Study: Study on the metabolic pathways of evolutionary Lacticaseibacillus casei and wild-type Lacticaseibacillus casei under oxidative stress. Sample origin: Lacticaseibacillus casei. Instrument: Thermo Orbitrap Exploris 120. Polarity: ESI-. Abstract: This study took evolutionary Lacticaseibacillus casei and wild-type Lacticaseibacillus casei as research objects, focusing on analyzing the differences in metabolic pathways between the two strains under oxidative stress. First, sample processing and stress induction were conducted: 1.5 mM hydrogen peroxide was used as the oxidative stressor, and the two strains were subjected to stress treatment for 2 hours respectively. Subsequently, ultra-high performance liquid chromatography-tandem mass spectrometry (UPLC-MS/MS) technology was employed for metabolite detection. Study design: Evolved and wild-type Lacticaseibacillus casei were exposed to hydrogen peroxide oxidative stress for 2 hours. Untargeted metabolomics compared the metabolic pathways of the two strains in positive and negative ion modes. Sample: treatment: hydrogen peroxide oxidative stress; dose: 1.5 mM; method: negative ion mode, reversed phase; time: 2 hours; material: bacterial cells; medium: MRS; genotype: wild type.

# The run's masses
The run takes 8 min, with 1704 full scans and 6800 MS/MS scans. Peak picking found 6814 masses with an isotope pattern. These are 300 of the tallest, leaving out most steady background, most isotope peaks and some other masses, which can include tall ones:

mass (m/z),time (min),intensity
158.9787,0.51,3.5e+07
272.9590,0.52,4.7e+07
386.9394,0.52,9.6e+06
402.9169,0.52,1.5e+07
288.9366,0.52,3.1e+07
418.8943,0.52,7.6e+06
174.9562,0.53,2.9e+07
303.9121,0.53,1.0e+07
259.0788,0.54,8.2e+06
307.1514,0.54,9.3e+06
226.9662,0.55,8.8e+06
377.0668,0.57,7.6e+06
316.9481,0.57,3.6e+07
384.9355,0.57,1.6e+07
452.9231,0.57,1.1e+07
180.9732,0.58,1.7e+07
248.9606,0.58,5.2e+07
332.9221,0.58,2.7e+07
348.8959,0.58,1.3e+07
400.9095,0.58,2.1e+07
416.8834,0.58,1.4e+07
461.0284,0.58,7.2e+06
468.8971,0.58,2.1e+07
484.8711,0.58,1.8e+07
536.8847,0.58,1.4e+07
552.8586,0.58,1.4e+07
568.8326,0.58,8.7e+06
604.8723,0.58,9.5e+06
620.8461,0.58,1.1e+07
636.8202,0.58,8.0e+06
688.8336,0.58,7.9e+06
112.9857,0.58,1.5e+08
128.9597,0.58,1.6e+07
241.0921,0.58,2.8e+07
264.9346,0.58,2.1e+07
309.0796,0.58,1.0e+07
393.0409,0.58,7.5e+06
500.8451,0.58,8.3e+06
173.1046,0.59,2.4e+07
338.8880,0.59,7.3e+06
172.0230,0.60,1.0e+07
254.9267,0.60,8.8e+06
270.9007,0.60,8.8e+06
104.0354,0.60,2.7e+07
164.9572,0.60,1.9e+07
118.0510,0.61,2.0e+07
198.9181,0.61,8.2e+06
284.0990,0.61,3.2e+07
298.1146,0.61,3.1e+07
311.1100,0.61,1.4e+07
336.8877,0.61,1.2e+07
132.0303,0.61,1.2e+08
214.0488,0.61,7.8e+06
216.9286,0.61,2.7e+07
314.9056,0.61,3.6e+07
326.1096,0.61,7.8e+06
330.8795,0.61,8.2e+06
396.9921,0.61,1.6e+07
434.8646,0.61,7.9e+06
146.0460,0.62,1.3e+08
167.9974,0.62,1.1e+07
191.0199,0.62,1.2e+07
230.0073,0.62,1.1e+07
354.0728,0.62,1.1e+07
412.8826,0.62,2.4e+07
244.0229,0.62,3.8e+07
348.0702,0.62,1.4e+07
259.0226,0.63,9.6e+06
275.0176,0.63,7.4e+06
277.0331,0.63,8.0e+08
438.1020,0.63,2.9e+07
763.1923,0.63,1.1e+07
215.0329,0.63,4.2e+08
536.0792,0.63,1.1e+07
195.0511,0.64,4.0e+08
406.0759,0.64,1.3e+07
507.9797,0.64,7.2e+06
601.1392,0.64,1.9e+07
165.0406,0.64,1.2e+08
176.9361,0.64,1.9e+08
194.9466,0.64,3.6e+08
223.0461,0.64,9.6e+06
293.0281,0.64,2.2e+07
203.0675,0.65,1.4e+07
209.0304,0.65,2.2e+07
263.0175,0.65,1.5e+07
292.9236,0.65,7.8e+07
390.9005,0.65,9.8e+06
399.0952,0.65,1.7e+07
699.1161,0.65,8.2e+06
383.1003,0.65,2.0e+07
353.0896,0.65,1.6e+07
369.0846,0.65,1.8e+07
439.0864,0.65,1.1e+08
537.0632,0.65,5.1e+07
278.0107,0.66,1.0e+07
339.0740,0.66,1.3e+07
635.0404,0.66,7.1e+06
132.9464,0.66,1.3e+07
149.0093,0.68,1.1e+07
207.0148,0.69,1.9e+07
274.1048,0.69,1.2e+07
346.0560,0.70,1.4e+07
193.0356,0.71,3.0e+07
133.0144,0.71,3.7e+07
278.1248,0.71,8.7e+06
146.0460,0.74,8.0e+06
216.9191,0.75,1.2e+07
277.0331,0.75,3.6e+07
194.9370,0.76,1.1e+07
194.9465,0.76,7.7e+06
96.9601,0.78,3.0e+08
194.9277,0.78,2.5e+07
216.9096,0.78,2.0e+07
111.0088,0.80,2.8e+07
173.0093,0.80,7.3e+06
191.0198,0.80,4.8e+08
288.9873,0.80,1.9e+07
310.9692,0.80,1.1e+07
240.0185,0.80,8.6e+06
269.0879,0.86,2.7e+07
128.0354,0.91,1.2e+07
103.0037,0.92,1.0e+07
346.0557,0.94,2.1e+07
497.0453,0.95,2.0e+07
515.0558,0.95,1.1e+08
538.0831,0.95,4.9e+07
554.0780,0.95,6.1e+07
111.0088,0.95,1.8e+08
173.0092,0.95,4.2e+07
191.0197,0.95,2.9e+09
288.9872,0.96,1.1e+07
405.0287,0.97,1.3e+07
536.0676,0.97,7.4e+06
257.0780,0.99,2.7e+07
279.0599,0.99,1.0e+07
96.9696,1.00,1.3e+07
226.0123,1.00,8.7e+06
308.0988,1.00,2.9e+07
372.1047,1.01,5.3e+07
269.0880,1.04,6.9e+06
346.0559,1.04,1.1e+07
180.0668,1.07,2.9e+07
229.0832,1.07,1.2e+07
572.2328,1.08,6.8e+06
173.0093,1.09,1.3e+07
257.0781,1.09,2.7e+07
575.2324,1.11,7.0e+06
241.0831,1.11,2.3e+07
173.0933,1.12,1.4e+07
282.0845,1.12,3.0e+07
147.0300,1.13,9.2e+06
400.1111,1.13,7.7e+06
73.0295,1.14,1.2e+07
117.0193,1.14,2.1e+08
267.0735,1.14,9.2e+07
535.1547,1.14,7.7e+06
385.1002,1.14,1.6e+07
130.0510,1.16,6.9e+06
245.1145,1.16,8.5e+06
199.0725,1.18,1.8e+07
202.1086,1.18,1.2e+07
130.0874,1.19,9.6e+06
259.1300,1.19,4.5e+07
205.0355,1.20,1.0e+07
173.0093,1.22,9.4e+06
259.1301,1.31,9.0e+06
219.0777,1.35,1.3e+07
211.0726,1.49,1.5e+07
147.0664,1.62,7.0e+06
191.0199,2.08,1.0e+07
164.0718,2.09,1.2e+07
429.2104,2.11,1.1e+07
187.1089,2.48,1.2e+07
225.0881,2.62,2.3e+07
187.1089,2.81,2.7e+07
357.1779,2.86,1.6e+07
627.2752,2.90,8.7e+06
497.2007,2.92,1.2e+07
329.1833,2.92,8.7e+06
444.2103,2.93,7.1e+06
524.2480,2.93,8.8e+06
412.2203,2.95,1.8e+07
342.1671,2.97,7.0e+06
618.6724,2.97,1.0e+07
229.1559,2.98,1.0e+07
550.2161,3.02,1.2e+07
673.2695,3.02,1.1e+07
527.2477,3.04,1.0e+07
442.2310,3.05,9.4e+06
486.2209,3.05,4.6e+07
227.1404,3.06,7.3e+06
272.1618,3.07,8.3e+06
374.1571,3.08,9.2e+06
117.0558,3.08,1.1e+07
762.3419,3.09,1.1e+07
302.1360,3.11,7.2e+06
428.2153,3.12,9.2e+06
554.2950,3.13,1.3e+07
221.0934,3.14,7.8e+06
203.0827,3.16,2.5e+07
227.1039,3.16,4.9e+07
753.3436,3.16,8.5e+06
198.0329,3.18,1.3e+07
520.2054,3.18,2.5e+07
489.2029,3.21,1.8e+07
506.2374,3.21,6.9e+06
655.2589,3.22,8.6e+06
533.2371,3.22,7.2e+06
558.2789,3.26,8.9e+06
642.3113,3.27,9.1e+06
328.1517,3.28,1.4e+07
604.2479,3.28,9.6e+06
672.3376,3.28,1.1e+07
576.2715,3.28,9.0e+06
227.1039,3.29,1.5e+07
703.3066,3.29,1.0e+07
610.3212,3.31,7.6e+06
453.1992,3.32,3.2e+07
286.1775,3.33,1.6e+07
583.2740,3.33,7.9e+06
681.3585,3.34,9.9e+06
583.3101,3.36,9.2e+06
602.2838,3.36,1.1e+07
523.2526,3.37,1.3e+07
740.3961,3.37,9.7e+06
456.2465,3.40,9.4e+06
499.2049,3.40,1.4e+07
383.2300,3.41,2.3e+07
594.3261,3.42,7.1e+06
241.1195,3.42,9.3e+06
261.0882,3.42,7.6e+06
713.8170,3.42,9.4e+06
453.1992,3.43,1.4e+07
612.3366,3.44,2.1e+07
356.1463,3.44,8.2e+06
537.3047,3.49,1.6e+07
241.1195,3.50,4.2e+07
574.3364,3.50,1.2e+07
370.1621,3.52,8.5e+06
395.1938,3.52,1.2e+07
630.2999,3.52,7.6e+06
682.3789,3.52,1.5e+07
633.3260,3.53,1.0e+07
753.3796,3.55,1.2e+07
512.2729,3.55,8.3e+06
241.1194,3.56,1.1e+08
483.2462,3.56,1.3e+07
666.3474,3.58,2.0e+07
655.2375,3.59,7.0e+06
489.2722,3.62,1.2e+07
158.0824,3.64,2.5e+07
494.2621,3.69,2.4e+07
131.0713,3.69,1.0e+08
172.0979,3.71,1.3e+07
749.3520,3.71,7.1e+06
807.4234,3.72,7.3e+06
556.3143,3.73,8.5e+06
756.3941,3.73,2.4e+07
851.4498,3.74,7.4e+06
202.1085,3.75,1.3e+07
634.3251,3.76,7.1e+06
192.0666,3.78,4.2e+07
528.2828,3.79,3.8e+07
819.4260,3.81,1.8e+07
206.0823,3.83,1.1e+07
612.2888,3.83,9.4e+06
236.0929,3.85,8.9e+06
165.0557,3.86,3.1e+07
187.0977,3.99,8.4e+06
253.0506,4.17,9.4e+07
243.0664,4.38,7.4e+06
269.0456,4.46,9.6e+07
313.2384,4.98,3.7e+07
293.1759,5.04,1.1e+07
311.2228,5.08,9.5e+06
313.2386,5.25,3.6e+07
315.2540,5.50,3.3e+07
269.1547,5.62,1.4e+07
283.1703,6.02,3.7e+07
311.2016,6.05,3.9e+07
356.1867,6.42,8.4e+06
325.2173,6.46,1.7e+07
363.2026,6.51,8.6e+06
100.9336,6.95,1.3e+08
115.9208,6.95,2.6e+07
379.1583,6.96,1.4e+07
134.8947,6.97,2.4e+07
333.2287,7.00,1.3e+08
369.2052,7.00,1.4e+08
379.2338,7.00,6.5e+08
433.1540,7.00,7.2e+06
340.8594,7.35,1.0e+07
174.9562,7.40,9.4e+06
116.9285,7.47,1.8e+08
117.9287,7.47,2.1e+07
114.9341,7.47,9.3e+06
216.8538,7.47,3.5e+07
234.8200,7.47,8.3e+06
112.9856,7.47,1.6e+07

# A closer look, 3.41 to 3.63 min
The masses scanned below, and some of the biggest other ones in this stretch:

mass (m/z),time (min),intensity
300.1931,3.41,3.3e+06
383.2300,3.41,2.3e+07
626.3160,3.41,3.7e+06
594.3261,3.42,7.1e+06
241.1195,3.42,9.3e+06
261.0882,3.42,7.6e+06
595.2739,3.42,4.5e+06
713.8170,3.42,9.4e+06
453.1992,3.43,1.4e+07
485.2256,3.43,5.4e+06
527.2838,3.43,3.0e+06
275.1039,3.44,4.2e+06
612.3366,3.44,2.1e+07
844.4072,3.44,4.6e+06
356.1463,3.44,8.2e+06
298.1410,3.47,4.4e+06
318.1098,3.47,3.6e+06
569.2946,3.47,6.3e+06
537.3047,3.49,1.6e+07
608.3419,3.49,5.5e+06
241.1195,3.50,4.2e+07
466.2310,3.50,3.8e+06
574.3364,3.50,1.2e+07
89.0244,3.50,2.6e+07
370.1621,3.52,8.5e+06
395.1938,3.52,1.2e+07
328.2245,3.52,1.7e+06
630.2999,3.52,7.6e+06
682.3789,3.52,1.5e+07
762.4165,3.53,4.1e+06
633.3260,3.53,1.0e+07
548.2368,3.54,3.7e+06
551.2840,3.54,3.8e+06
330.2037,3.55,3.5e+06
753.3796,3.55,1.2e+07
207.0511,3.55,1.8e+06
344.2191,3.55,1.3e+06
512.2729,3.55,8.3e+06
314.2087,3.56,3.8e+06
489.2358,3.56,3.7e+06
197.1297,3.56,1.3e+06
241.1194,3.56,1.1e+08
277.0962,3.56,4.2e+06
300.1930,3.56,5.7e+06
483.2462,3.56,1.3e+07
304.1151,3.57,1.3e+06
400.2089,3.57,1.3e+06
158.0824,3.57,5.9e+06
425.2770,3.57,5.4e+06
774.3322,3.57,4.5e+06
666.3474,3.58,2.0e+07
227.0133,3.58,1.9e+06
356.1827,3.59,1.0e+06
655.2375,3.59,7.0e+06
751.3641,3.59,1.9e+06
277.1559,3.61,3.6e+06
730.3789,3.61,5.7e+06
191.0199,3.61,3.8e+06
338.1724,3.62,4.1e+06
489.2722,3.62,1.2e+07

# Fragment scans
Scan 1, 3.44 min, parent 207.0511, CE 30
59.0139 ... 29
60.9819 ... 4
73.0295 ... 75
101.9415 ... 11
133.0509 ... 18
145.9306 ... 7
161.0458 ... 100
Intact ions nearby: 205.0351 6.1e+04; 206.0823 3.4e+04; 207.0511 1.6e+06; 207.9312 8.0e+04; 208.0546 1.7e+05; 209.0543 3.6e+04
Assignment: Ion formula C7H11O7-; adduct and structure open.
Peak formulas, by exact mass:
  59.0139: C2H3O2- (C5H8O5 lost)
  73.0295: C3H5O2- (C4H6O5 lost)
  133.0509: C5H9O4- (C2H2O3 lost)
  161.0458: C6H9O5- (CH2O2 lost)

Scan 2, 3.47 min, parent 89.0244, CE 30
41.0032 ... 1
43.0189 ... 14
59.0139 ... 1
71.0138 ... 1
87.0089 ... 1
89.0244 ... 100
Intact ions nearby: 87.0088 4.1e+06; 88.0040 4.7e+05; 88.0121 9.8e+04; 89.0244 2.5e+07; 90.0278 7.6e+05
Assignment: Ion formula C3H5O3-; adduct and structure open.
Peak formulas, by exact mass:
  41.0032: C2HO- (CH4O2 lost)
  43.0189: C2H3O- (CH2O2 lost)
  59.0139: C2H3O2- (CH2O lost)
  71.0138: C3H3O2- (H2O lost)
  89.0244: precursor

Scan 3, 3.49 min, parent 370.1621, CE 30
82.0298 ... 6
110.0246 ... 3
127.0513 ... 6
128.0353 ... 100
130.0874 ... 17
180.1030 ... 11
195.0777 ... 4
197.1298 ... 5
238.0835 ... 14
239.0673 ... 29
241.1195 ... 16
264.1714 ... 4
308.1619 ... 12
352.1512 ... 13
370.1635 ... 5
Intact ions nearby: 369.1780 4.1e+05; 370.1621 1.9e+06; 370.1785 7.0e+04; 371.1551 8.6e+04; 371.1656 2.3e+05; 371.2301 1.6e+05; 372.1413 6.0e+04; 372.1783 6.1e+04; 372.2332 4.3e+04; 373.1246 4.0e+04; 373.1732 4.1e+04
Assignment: Likely formula C16H25N3O7 ([M-H]-, ion C16H24N3O7-).
Peak formulas, by exact mass:
  82.0298: C4H4NO-
  127.0513: C5H7N2O2-
  128.0353: C5H6NO3-
  130.0874: C6H12NO2-
  180.1030: C10H14NO2- (C6H10N2O5 lost)
  195.0777: C9H11N2O3- (C7H13NO4 lost)
  197.1298: C10H17N2O2- (C6H7NO5 lost)
  238.0835: C10H12N3O4- (C6H12O3 lost)
  239.0673: C10H11N2O5- (C6H13NO2 lost)
  241.1195: C11H17N2O4- (C5H7NO3 lost)
  308.1619: C15H22N3O4- (CH2O3 lost)
  352.1512: C16H22N3O6- (H2O lost)
  370.1635: precursor

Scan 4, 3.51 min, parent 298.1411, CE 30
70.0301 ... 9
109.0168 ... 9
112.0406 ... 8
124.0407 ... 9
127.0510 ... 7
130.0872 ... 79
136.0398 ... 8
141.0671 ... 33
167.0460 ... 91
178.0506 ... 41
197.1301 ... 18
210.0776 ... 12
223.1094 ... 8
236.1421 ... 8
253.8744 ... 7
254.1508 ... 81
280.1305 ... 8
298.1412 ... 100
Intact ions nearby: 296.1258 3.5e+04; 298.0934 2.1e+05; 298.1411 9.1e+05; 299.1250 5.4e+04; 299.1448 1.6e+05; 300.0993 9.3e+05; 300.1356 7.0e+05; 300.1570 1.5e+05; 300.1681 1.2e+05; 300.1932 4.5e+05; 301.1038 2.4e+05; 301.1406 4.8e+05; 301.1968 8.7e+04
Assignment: Ion formula C13H20N3O5-; adduct and structure open.
Peak formulas, by exact mass:
  70.0301: C3H4NO-
  112.0406: C5H6NO2- (C8H14N2O3 lost)
  124.0407: C6H6NO2- (C7H14N2O3 lost)
  127.0510: C5H7N2O2- (C8H13NO3 lost)
  130.0872: C6H12NO2- (C7H8N2O3 lost)
  136.0398: C7H6NO2- (C6H14N2O3 lost)
  141.0671: C6H9N2O2- (C7H11NO3 lost)
  167.0460: C7H7N2O3- (C6H13NO2 lost)
  178.0506: C9H8NO3- (C4H12N2O2 lost)
  197.1301: C10H17N2O2- (C3H3NO3 lost)
  210.0776: C10H12NO4- (C3H8N2O lost)
  223.1094: C11H15N2O3- (C2H5NO2 lost)
  254.1508: C12H20N3O3- (CO2 lost)
  280.1305: C13H18N3O4- (H2O lost)
  298.1412: precursor

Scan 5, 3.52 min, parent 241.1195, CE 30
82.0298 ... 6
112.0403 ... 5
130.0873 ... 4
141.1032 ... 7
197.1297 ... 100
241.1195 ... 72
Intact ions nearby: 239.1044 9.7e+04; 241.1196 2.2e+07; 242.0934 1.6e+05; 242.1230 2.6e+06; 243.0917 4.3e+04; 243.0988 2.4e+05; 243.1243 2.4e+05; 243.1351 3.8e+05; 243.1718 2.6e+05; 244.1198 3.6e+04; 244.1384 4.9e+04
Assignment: Ion formula C11H17N2O4-; adduct and structure open. Possibly formed in the source.
Peak formulas, by exact mass:
  82.0298: C4H4NO- (C7H13NO3 lost)
  112.0403: C5H6NO2- (C6H11NO2 lost)
  141.1032: C7H13N2O- (C4H4O3 lost)
  197.1297: C10H17N2O2- (CO2 lost)
  241.1195: precursor

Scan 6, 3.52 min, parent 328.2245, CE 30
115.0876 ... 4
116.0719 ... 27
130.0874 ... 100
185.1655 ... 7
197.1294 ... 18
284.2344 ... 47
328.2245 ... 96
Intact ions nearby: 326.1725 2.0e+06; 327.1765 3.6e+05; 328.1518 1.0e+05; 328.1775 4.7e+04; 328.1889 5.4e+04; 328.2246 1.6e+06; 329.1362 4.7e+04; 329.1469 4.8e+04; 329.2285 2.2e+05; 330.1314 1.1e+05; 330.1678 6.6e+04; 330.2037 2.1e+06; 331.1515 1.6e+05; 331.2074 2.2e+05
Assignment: Likely formula C16H31N3O4 ([M-H]-, ion C16H30N3O4-).
Ranked candidates for C16H31N3O4 [M-H]-:
  Val-Val-Ile, CCC(C)C(NC(=O)C(NC(=O)C(N)C(C)C)C(C)C)C(=O)O, p=0.10
  Val-Val-Leu, CC(C)CC(NC(=O)C(NC(=O)C(N)C(C)C)C(C)C)C(=O)O, p=0.09
  something else, p=0.81
Peak formulas, by exact mass:
  116.0719: C5H10NO2-
  130.0874: C6H12NO2- (C10H18N2O2 lost)
  185.1655: C10H21N2O- (C6H9NO3 lost)
  197.1294: C10H17N2O2- (C6H13NO2 lost)
  284.2344: C15H30N3O2- (CO2 lost)
  328.2245: precursor

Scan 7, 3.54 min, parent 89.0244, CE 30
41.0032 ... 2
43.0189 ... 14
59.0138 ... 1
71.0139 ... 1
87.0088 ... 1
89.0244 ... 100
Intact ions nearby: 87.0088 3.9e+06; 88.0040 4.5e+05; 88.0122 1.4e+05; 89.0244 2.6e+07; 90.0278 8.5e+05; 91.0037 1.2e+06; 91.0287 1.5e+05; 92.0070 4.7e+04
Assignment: Ion formula C3H5O3-; adduct and structure open.
Peak formulas, by exact mass:
  41.0032: C2HO- (CH4O2 lost)
  43.0189: C2H3O- (CH2O2 lost)
  59.0138: C2H3O2- (CH2O lost)
  71.0139: C3H3O2- (H2O lost)
  89.0244: precursor

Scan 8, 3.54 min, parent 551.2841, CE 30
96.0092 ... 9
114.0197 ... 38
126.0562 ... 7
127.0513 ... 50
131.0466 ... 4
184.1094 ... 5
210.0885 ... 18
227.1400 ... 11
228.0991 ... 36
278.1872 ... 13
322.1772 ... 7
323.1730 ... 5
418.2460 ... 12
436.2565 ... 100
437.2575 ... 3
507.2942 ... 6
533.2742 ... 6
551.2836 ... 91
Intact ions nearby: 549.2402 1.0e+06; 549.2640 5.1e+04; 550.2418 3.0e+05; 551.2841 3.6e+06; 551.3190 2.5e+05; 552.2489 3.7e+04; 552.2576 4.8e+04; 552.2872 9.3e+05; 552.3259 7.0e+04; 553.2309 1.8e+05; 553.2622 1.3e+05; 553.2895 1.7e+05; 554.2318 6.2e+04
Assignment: Ion formula C25H39N6O8-; adduct and structure open.
Peak formulas, by exact mass:
  96.0092: C4H2NO2-
  114.0197: C4H4NO3-
  126.0562: C6H8NO2-
  127.0513: C5H7N2O2-
  131.0466: C4H7N2O3-
  184.1094: C8H14N3O2-
  210.0885: C9H12N3O3-
  227.1400: C11H19N2O3-
  228.0991: C9H14N3O4-
  278.1872: C15H24N3O2-
  322.1772: C16H24N3O4-
  323.1730: C15H23N4O4-
  436.2565: C21H34N5O5- (C4H5NO3 lost)
  507.2942: C24H39N6O6- (CO2 lost)
  533.2742: C25H37N6O7- (H2O lost)
  551.2836: precursor

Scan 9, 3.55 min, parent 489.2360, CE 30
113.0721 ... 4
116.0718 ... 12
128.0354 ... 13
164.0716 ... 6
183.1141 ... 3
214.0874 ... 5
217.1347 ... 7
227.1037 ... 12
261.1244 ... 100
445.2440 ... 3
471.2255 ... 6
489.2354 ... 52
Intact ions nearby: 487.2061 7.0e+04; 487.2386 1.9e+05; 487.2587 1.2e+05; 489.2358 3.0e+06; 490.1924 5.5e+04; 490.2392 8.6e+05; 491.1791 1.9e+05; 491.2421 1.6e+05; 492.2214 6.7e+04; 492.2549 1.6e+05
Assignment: Likely formula C24H34N4O7 ([M-H]-, ion C24H33N4O7-).
Ranked candidates for C24H34N4O7 [M-H]-:
  CC(C)C(N)C(=O)NC(CCC(=O)O)C(=O)N1CCCC1C(=O)NC(Cc1ccccc1)C(=O)O (in silico), p=0.21
  something else, p=0.79
Peak formulas, by exact mass:
  116.0718: C5H10NO2-
  128.0354: C5H6NO3-
  164.0716: C9H10NO2-
  214.0874: C13H12NO2-
  217.1347: C13H17N2O-
  227.1037: C10H15N2O4-
  261.1244: C14H17N2O3-
  471.2255: C24H31N4O6- (H2O lost)
  489.2354: precursor

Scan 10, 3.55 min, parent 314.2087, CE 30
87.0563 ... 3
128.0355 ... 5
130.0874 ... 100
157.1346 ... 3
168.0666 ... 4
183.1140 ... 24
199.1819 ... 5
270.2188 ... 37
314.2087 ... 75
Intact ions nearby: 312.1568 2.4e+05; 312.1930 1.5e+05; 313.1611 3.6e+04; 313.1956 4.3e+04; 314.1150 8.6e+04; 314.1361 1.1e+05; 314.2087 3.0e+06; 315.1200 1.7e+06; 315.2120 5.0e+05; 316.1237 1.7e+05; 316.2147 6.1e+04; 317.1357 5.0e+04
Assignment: Ion formula C15H28N3O4-; adduct and structure open.
Peak formulas, by exact mass:
  128.0355: C5H6NO3- (C10H22N2O lost)
  130.0874: C6H12NO2- (C9H16N2O2 lost)
  183.1140: C9H15N2O2- (C6H13NO2 lost)
  199.1819: C11H23N2O- (C4H5NO3 lost)
  270.2188: C14H28N3O2- (CO2 lost)
  314.2087: precursor

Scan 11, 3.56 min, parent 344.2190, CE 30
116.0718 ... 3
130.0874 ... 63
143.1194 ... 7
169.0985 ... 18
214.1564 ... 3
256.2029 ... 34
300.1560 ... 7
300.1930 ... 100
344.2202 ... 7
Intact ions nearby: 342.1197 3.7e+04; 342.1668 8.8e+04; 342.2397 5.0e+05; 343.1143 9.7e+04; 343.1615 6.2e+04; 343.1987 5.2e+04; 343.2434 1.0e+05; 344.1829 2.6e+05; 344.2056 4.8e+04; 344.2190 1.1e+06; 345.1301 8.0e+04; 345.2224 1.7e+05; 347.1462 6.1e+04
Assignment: Likely formula C16H31N3O5 ([M-H]-, ion C16H30N3O5-).
Peak formulas, by exact mass:
  130.0874: C6H12NO2-
  143.1194: C7H15N2O-
  169.0985: C8H13N2O2- (C8H17NO3 lost)
  256.2029: C13H26N3O2- (C3H4O3 lost)
  300.1560: C13H22N3O5- (C3H8 lost)
  300.1930: C14H26N3O4- (C2H4O lost)
  344.2202: precursor

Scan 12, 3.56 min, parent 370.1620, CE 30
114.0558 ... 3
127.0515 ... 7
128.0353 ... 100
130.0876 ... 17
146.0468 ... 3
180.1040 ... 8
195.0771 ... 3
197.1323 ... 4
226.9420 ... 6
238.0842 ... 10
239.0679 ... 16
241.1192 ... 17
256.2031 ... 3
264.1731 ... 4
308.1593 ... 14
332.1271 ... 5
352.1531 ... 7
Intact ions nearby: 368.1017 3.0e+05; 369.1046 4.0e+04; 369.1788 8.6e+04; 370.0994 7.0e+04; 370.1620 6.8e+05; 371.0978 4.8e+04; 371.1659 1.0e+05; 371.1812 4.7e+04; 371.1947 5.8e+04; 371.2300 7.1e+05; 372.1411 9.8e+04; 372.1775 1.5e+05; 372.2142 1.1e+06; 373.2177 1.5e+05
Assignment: Likely formula C16H25N3O7 ([M-H]-, ion C16H24N3O7-).
Peak formulas, by exact mass:
  127.0515: C5H7N2O2-
  128.0353: C5H6NO3-
  130.0876: C6H12NO2-
  180.1040: C10H14NO2- (C6H10N2O5 lost)
  238.0842: C10H12N3O4- (C6H12O3 lost)
  239.0679: C10H11N2O5- (C6H13NO2 lost)
  241.1192: C11H17N2O4- (C5H7NO3 lost)

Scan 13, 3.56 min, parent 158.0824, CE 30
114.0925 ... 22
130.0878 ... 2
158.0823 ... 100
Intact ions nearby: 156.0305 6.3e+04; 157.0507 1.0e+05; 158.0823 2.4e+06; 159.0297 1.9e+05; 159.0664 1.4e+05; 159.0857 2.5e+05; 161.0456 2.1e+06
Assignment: Likely formula C7H13NO3 ([M-H]-, ion C7H12NO3-).
Ranked candidates for C7H13NO3 [M-H]-:
  2-formamido-4-methylpentanoic acid, CC(C)CC(NC=O)C(=O)O, p=0.19
  2-formamido-3-methylpentanoic acid, CCC(C)C(NC=O)C(=O)O, p=0.10
  3-amino-5-methyl-2-oxohexanoic acid, CC(C)CC(N)C(=O)C(=O)O, p=0.09
  2-[formyl(methyl)amino]pentanoic acid, CCCC(C(=O)O)N(C)C=O, p=0.05
  something else, p=0.57
Peak formulas, by exact mass:
  114.0925: C6H12NO- (CO2 lost)
  130.0878: C6H12NO2- (CO lost)
  158.0823: precursor

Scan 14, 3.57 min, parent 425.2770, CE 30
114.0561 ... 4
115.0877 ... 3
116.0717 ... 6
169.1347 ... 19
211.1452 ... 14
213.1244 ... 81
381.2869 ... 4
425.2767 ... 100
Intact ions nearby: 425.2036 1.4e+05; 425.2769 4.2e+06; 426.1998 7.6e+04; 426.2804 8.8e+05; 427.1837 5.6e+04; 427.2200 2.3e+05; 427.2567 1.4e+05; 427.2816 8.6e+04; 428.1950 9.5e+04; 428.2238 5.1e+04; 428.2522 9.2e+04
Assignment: Likely formula C21H38N4O5 ([M-H]-, ion C21H37N4O5-). Class: Polypeptides.
Ranked candidates for C21H38N4O5 [M-H]-:
  CC(C)CC(NC(=O)C(N)C(C)C)C(=O)N1CCCC1C(=O)NC(C(=O)O)C(C)C, p=0.10
  CCC(C)C(NC(=O)C(N)C(C)C)C(=O)N1CCCC1C(=O)NC(C(=O)O)C(C)C (in silico), p=0.09
  something else, p=0.81
Peak formulas, by exact mass:
  114.0561: C5H8NO2-
  116.0717: C5H10NO2-
  169.1347: C9H17N2O-
  211.1452: C11H19N2O2-
  213.1244: C10H17N2O3-
  381.2869: C20H37N4O3- (CO2 lost)
  425.2767: precursor

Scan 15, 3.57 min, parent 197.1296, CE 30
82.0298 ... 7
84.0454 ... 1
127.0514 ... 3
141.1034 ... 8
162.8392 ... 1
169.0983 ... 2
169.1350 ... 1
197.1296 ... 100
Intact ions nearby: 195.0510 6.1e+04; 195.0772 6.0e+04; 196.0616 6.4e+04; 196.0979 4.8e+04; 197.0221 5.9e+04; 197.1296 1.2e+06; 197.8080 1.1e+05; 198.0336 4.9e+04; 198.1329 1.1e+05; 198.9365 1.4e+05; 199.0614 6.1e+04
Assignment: Ion formula C10H17N2O2-; adduct and structure open. Possibly formed in the source.
Peak formulas, by exact mass:
  82.0298: C4H4NO- (C6H13NO lost)
  84.0454: C4H6NO- (C6H11NO lost)
  127.0514: C5H7N2O2- (C5H10 lost)
  141.1034: C7H13N2O- (C3H4O lost)
  169.0983: C8H13N2O2- (C2H4 lost)
  169.1350: C9H17N2O- (CO lost)
  197.1296: precursor

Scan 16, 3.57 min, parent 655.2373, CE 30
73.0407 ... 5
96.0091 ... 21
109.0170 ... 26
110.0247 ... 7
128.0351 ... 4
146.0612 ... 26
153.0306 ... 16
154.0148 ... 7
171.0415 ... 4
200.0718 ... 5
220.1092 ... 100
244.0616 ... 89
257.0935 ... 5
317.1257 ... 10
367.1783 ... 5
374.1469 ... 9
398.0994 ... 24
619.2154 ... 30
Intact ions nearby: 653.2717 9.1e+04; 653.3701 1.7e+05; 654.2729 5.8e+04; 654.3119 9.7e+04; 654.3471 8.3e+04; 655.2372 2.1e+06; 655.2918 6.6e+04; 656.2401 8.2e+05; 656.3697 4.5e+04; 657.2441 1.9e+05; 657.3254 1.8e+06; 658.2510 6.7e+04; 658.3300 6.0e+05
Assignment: Likely formula C30H36N6O11 ([M-H]-, ion C30H35N6O11-). Class: Polypeptides.
Ranked candidates for C30H36N6O11 [M-H]-:
  NCC(=O)NC(Cc1ccccc1)C(=O)NC(CC(=O)O)C(=O)NCC(=O)NC(CC(=O)O)C(=O)NC(Cc1ccccc1)C(=O)O (in silico), p=0.21
  something else, p=0.79
Peak formulas, by exact mass:
  73.0407: C2H5N2O-
  96.0091: C4H2NO2-
  109.0170: C5H3NO2-•
  110.0247: C5H4NO2-
  128.0351: C5H6NO3-
  146.0612: C9H8NO-
  153.0306: C6H5N2O3-
  154.0148: C6H4NO4-
  171.0415: C6H7N2O4-
  200.0718: C12H10NO2-
  220.1092: C11H14N3O2-
  244.0616: C13H10NO4-
  257.0935: C14H13N2O3-
  317.1257: C15H17N4O4-
  367.1783: C20H23N4O3-
  398.0994: C19H16N3O7-
  619.2154: C30H31N6O9- (2 H2O lost)

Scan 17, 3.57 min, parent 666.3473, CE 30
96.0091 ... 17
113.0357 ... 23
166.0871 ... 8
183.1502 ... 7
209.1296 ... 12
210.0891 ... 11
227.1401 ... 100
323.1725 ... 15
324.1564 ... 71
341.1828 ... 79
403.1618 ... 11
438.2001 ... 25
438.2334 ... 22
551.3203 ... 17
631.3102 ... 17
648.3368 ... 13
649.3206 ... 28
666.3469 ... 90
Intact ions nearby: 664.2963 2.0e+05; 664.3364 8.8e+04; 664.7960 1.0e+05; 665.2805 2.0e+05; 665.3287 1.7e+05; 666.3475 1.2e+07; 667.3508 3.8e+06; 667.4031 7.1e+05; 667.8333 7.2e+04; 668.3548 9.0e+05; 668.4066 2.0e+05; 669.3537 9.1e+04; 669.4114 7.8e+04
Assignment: Likely formula C30H49N7O10 ([M-H]-, ion C30H48N7O10-).
Peak formulas, by exact mass:
  96.0091: C4H2NO2-
  113.0357: C4H5N2O2-
  166.0871: C9H12NO2-
  183.1502: C10H19N2O-
  209.1296: C11H17N2O2-
  210.0891: C9H12N3O3-
  227.1401: C11H19N2O3-
  323.1725: C15H23N4O4-
  324.1564: C15H22N3O5-
  438.2001: C19H28N5O7-
  551.3203: C26H43N6O7- (C4H5NO3 lost)
  631.3102: C30H43N6O9- (H2O + NH3 lost)
  648.3368: C30H46N7O9- (H2O lost)
  649.3206: C30H45N6O10- (NH3 lost)
  666.3469: precursor

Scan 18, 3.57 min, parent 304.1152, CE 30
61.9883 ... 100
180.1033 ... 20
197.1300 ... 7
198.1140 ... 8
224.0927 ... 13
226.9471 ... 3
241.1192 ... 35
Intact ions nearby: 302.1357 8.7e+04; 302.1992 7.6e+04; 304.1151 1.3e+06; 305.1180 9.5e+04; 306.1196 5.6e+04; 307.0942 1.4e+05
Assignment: Best ion formula, uncertain: C11H18N3O7-.
Peak formulas, by exact mass:
  180.1033: C10H14NO2- (CH4N2O5 lost)
  197.1300: C10H17N2O2- (CHNO5 lost)
  198.1140: C10H16NO3- (CH2N2O4 lost)

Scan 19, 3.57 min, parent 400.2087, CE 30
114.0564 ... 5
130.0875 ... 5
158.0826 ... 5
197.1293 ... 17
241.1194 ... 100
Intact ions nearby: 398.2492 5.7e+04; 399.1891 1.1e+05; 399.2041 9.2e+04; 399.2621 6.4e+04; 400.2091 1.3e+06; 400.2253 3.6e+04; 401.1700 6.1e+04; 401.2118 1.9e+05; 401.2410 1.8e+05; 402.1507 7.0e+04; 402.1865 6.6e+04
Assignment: Likely formula C18H31N3O7 ([M-H]-, ion C18H30N3O7-).
Peak formulas, by exact mass:
  114.0564: C5H8NO2-
  130.0875: C6H12NO2-
  158.0826: C7H12NO3-
  197.1293: C10H17N2O2-
  241.1194: C11H17N2O4- (C7H13NO3 lost)

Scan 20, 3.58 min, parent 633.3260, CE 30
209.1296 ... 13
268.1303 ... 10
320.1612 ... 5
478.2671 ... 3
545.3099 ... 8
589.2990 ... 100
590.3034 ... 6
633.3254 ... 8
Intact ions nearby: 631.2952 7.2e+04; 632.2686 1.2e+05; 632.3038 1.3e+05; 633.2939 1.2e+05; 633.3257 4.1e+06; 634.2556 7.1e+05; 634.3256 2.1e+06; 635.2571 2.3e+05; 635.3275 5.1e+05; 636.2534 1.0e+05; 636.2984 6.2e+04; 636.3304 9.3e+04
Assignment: Likely formula C30H46N6O9 ([M-H]-, ion C30H45N6O9-).
Ranked candidates for C30H46N6O9 [M-H]-:
  CC(C)CC(NC(=O)C1CCCN1C(=O)C1CCC(=O)N1)C(=O)N1CCCC1C(=O)N1CCCC1C(=O)NC(C(=O)O)C(C)O (in silico), p=0.15
  CCC(C)C(NC(=O)C1CCCN1C(=O)C1CCC(=O)N1)C(=O)N1CCCC1C(=O)N1CCCC1C(=O)NC(C(=O)O)C(C)O (in silico), p=0.07
  something else, p=0.78
Peak formulas, by exact mass:
  209.1296: C11H17N2O2-
  268.1303: C12H18N3O4-
  320.1612: C16H22N3O4-
  545.3099: C27H41N6O6- (C3H4O3 lost)
  589.2990: C28H41N6O8- (C2H4O lost)
  633.3254: precursor

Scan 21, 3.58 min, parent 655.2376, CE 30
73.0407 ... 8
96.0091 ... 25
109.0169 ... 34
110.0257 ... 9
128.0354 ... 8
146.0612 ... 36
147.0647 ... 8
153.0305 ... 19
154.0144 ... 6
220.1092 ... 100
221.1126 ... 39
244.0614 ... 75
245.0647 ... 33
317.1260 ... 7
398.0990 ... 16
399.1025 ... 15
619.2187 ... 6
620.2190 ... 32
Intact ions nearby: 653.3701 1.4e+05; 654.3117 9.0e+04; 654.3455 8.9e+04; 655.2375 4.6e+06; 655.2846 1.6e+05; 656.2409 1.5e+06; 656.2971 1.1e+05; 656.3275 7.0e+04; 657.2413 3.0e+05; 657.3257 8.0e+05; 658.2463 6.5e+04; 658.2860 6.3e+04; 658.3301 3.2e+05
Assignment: Likely formula C30H36N6O11 ([M-H]-, ion C30H35N6O11-). Class: Polypeptides.
Ranked candidates for C30H36N6O11 [M-H]-:
  NCC(=O)NC(Cc1ccccc1)C(=O)NC(CC(=O)O)C(=O)NCC(=O)NC(CC(=O)O)C(=O)NC(Cc1ccccc1)C(=O)O (in silico), p=0.21
  something else, p=0.79
Peak formulas, by exact mass:
  73.0407: C2H5N2O-
  96.0091: C4H2NO2-
  109.0169: C5H3NO2-•
  110.0257: C5H4NO2-
  128.0354: C5H6NO3-
  146.0612: C9H8NO-
  153.0305: C6H5N2O3-
  154.0144: C6H4NO4-
  220.1092: C11H14N3O2-
  244.0614: C13H10NO4-
  317.1260: C15H17N4O4-
  398.0990: C19H16N3O7-

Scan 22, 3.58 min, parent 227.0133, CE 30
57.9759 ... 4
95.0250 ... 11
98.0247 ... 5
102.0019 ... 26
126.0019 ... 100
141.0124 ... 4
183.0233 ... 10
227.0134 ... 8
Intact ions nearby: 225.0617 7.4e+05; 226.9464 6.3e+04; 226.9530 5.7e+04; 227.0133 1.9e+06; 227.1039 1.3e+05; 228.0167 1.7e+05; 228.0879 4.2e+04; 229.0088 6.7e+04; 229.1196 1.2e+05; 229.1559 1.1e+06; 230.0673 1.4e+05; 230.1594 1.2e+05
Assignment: Likely formula C8H8N2O4S ([M-H]-, ion C8H7N2O4S-).
Peak formulas, by exact mass:
  95.0250: C4H3N2O- (C4H4O3S lost)
  98.0247: C4H4NO2- (C4H3NO2S lost)
  102.0019: C3H4NOS- (C5H3NO3 lost)
  126.0019: C5H4NOS- (C3H3NO3 lost)
  183.0233: C7H7N2O2S- (CO2 lost)
  227.0134: precursor

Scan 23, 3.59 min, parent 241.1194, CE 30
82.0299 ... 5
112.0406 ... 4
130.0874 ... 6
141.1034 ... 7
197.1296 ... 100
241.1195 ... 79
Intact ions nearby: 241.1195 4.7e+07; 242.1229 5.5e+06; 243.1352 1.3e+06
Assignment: Ion formula C11H17N2O4-; adduct and structure open. Possibly formed in the source.
Peak formulas, by exact mass:
  82.0299: C4H4NO- (C7H13NO3 lost)
  112.0406: C5H6NO2- (C6H11NO2 lost)
  130.0874: C6H12NO2- (C5H5NO2 lost)
  141.1034: C7H13N2O- (C4H4O3 lost)
  197.1296: C10H17N2O2- (CO2 lost)
  241.1195: precursor

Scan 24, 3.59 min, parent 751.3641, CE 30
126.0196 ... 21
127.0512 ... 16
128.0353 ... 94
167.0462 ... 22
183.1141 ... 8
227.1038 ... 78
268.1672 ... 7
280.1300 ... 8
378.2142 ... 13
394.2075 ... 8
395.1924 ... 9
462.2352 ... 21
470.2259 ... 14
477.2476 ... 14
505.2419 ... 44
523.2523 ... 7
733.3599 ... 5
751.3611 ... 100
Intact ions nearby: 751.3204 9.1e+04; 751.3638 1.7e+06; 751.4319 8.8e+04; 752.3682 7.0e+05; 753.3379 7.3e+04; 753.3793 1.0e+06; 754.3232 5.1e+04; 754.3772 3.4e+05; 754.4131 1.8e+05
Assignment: Likely formula C33H52N8O12 ([M-H]-, ion C33H51N8O12-).
Peak formulas, by exact mass:
  126.0196: C5H4NO3-
  127.0512: C5H7N2O2-
  128.0353: C5H6NO3-
  167.0462: C7H7N2O3-
  183.1141: C9H15N2O2-
  227.1038: C10H15N2O4-
  268.1672: C13H22N3O3-
  280.1300: C13H18N3O4-
  394.2075: C17H32NO9-
  395.1924: C17H31O10-
  470.2259: C20H32N5O8-
  477.2476: C22H33N6O6-
  751.3611: precursor

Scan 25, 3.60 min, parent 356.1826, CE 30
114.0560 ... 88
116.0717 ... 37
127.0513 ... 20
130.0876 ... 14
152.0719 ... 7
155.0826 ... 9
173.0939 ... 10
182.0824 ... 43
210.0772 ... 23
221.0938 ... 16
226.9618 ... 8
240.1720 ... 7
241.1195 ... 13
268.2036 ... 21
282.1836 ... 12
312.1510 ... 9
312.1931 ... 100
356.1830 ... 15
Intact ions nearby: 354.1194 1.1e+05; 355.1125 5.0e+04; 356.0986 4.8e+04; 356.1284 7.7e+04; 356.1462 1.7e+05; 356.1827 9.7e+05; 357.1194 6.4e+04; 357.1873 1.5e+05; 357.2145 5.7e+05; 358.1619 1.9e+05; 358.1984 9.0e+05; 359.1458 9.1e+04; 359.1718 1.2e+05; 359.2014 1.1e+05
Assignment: Best ion formula, uncertain: C16H26N3O6-.
Ranked candidates for C16H27N3O6 [M-H]-:
  Glu-Leu-Pro, CC(C)CC(NC(=O)C(N)CCC(=O)O)C(=O)N1CCCC1C(=O)O, p=0.14
  Glu-Ile-Pro, CCC(C)C(NC(=O)C(N)CCC(=O)O)C(=O)N1CCCC1C(=O)O, p=0.10
  something else, p=0.76
Peak formulas, by exact mass:
  114.0560: C5H8NO2-
  116.0717: C5H10NO2-
  127.0513: C5H7N2O2-
  130.0876: C6H12NO2-
  152.0719: C8H10NO2-
  155.0826: C7H11N2O2-
  173.0939: C7H13N2O3- (C9H13NO3 lost)
  182.0824: C9H12NO3- (C7H14N2O3 lost)
  210.0772: C10H12NO4- (C6H14N2O2 lost)
  221.0938: C11H13N2O3- (C5H13NO3 lost)
  240.1720: C12H22N3O2- (C4H4O4 lost)
  241.1195: C11H17N2O4- (C5H9NO2 lost)
  268.2036: C14H26N3O2- (C2O4 lost)
  312.1931: C15H26N3O4- (CO2 lost)
  356.1830: precursor

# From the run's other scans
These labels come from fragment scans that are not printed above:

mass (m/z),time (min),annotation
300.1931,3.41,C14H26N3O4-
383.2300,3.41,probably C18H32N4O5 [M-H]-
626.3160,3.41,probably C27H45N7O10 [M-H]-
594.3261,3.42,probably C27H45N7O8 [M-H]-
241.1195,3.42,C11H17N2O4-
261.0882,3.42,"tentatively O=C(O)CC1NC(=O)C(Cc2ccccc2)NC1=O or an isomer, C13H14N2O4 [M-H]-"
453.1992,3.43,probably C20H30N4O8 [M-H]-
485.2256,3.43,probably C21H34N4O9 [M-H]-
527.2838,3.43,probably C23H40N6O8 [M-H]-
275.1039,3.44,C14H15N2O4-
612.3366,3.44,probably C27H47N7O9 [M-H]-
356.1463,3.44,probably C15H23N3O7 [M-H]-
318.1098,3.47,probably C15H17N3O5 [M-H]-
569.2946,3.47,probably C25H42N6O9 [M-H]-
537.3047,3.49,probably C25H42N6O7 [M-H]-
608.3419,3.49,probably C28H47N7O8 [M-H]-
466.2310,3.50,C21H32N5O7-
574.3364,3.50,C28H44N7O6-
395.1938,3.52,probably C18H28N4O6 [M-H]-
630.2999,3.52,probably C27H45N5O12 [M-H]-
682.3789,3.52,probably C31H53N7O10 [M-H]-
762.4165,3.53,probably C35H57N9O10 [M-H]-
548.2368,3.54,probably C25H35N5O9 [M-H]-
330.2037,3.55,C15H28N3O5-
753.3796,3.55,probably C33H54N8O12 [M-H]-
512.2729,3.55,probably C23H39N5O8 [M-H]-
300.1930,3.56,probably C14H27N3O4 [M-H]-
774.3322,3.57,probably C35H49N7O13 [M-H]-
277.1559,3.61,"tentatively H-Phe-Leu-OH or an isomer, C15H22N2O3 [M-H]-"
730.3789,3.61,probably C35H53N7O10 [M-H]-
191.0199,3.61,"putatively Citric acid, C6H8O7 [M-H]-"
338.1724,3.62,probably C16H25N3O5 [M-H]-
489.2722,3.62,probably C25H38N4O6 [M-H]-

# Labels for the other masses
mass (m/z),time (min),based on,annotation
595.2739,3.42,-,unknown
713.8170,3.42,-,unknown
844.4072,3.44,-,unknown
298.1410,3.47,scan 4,C13H20N3O5-
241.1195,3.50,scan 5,C11H17N2O4-
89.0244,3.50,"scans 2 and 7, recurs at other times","C3H5O3- (perhaps background, or a peak's tail)"
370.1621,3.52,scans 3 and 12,probably C16H25N3O7 [M-H]-
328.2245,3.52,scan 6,probably C16H31N3O4 [M-H]-
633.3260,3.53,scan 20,probably C30H46N6O9 [M-H]-
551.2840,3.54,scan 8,C25H39N6O8-
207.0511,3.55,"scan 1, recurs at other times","C7H11O7- (perhaps background, or a peak's tail)"
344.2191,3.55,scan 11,probably C16H31N3O5 [M-H]-
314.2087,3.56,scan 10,C15H28N3O4-
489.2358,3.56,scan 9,probably C24H34N4O7 [M-H]-
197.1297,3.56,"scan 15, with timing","C10H17N2O2-, probably an in-source fragment of the molecule that gives 400.2089 (C18H31N3O7)"
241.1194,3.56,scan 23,"C11H17N2O4-, which with 277.0962, 304.1151 and 483.2462 fits [M-H]- of C11H18N2O4"
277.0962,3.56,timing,probably [M+Cl]- of the molecule that gives 241.1194 (C11H18N2O4)
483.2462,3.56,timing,probably [2M-H]- of the molecule that gives 241.1194 (C11H18N2O4)
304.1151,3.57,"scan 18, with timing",probably [M+NO3]- of the molecule that gives 241.1194 (C11H18N2O4)
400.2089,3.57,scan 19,probably C18H31N3O7 [M-H]-
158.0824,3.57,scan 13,probably C7H13NO3 [M-H]-
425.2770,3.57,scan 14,probably C21H38N4O5 [M-H]-
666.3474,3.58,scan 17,probably C30H49N7O10 [M-H]-
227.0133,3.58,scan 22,probably C8H8N2O4S [M-H]-
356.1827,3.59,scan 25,tentatively C16H26N3O6-
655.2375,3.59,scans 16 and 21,probably C30H36N6O11 [M-H]-
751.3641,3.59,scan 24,probably C33H52N8O12 [M-H]-

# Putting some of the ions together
- At 3.56 min, 4 masses probably come from one molecule, C11H18N2O4: 241.1194 [M-H]-, 277.0962 [M+Cl]-, 304.1151 [M+NO3]- and 483.2462 [2M-H]-.
- At 3.57 min, 2 masses probably come from one molecule, C18H31N3O7: 400.2089 [M-H]- and 197.1297 fragment.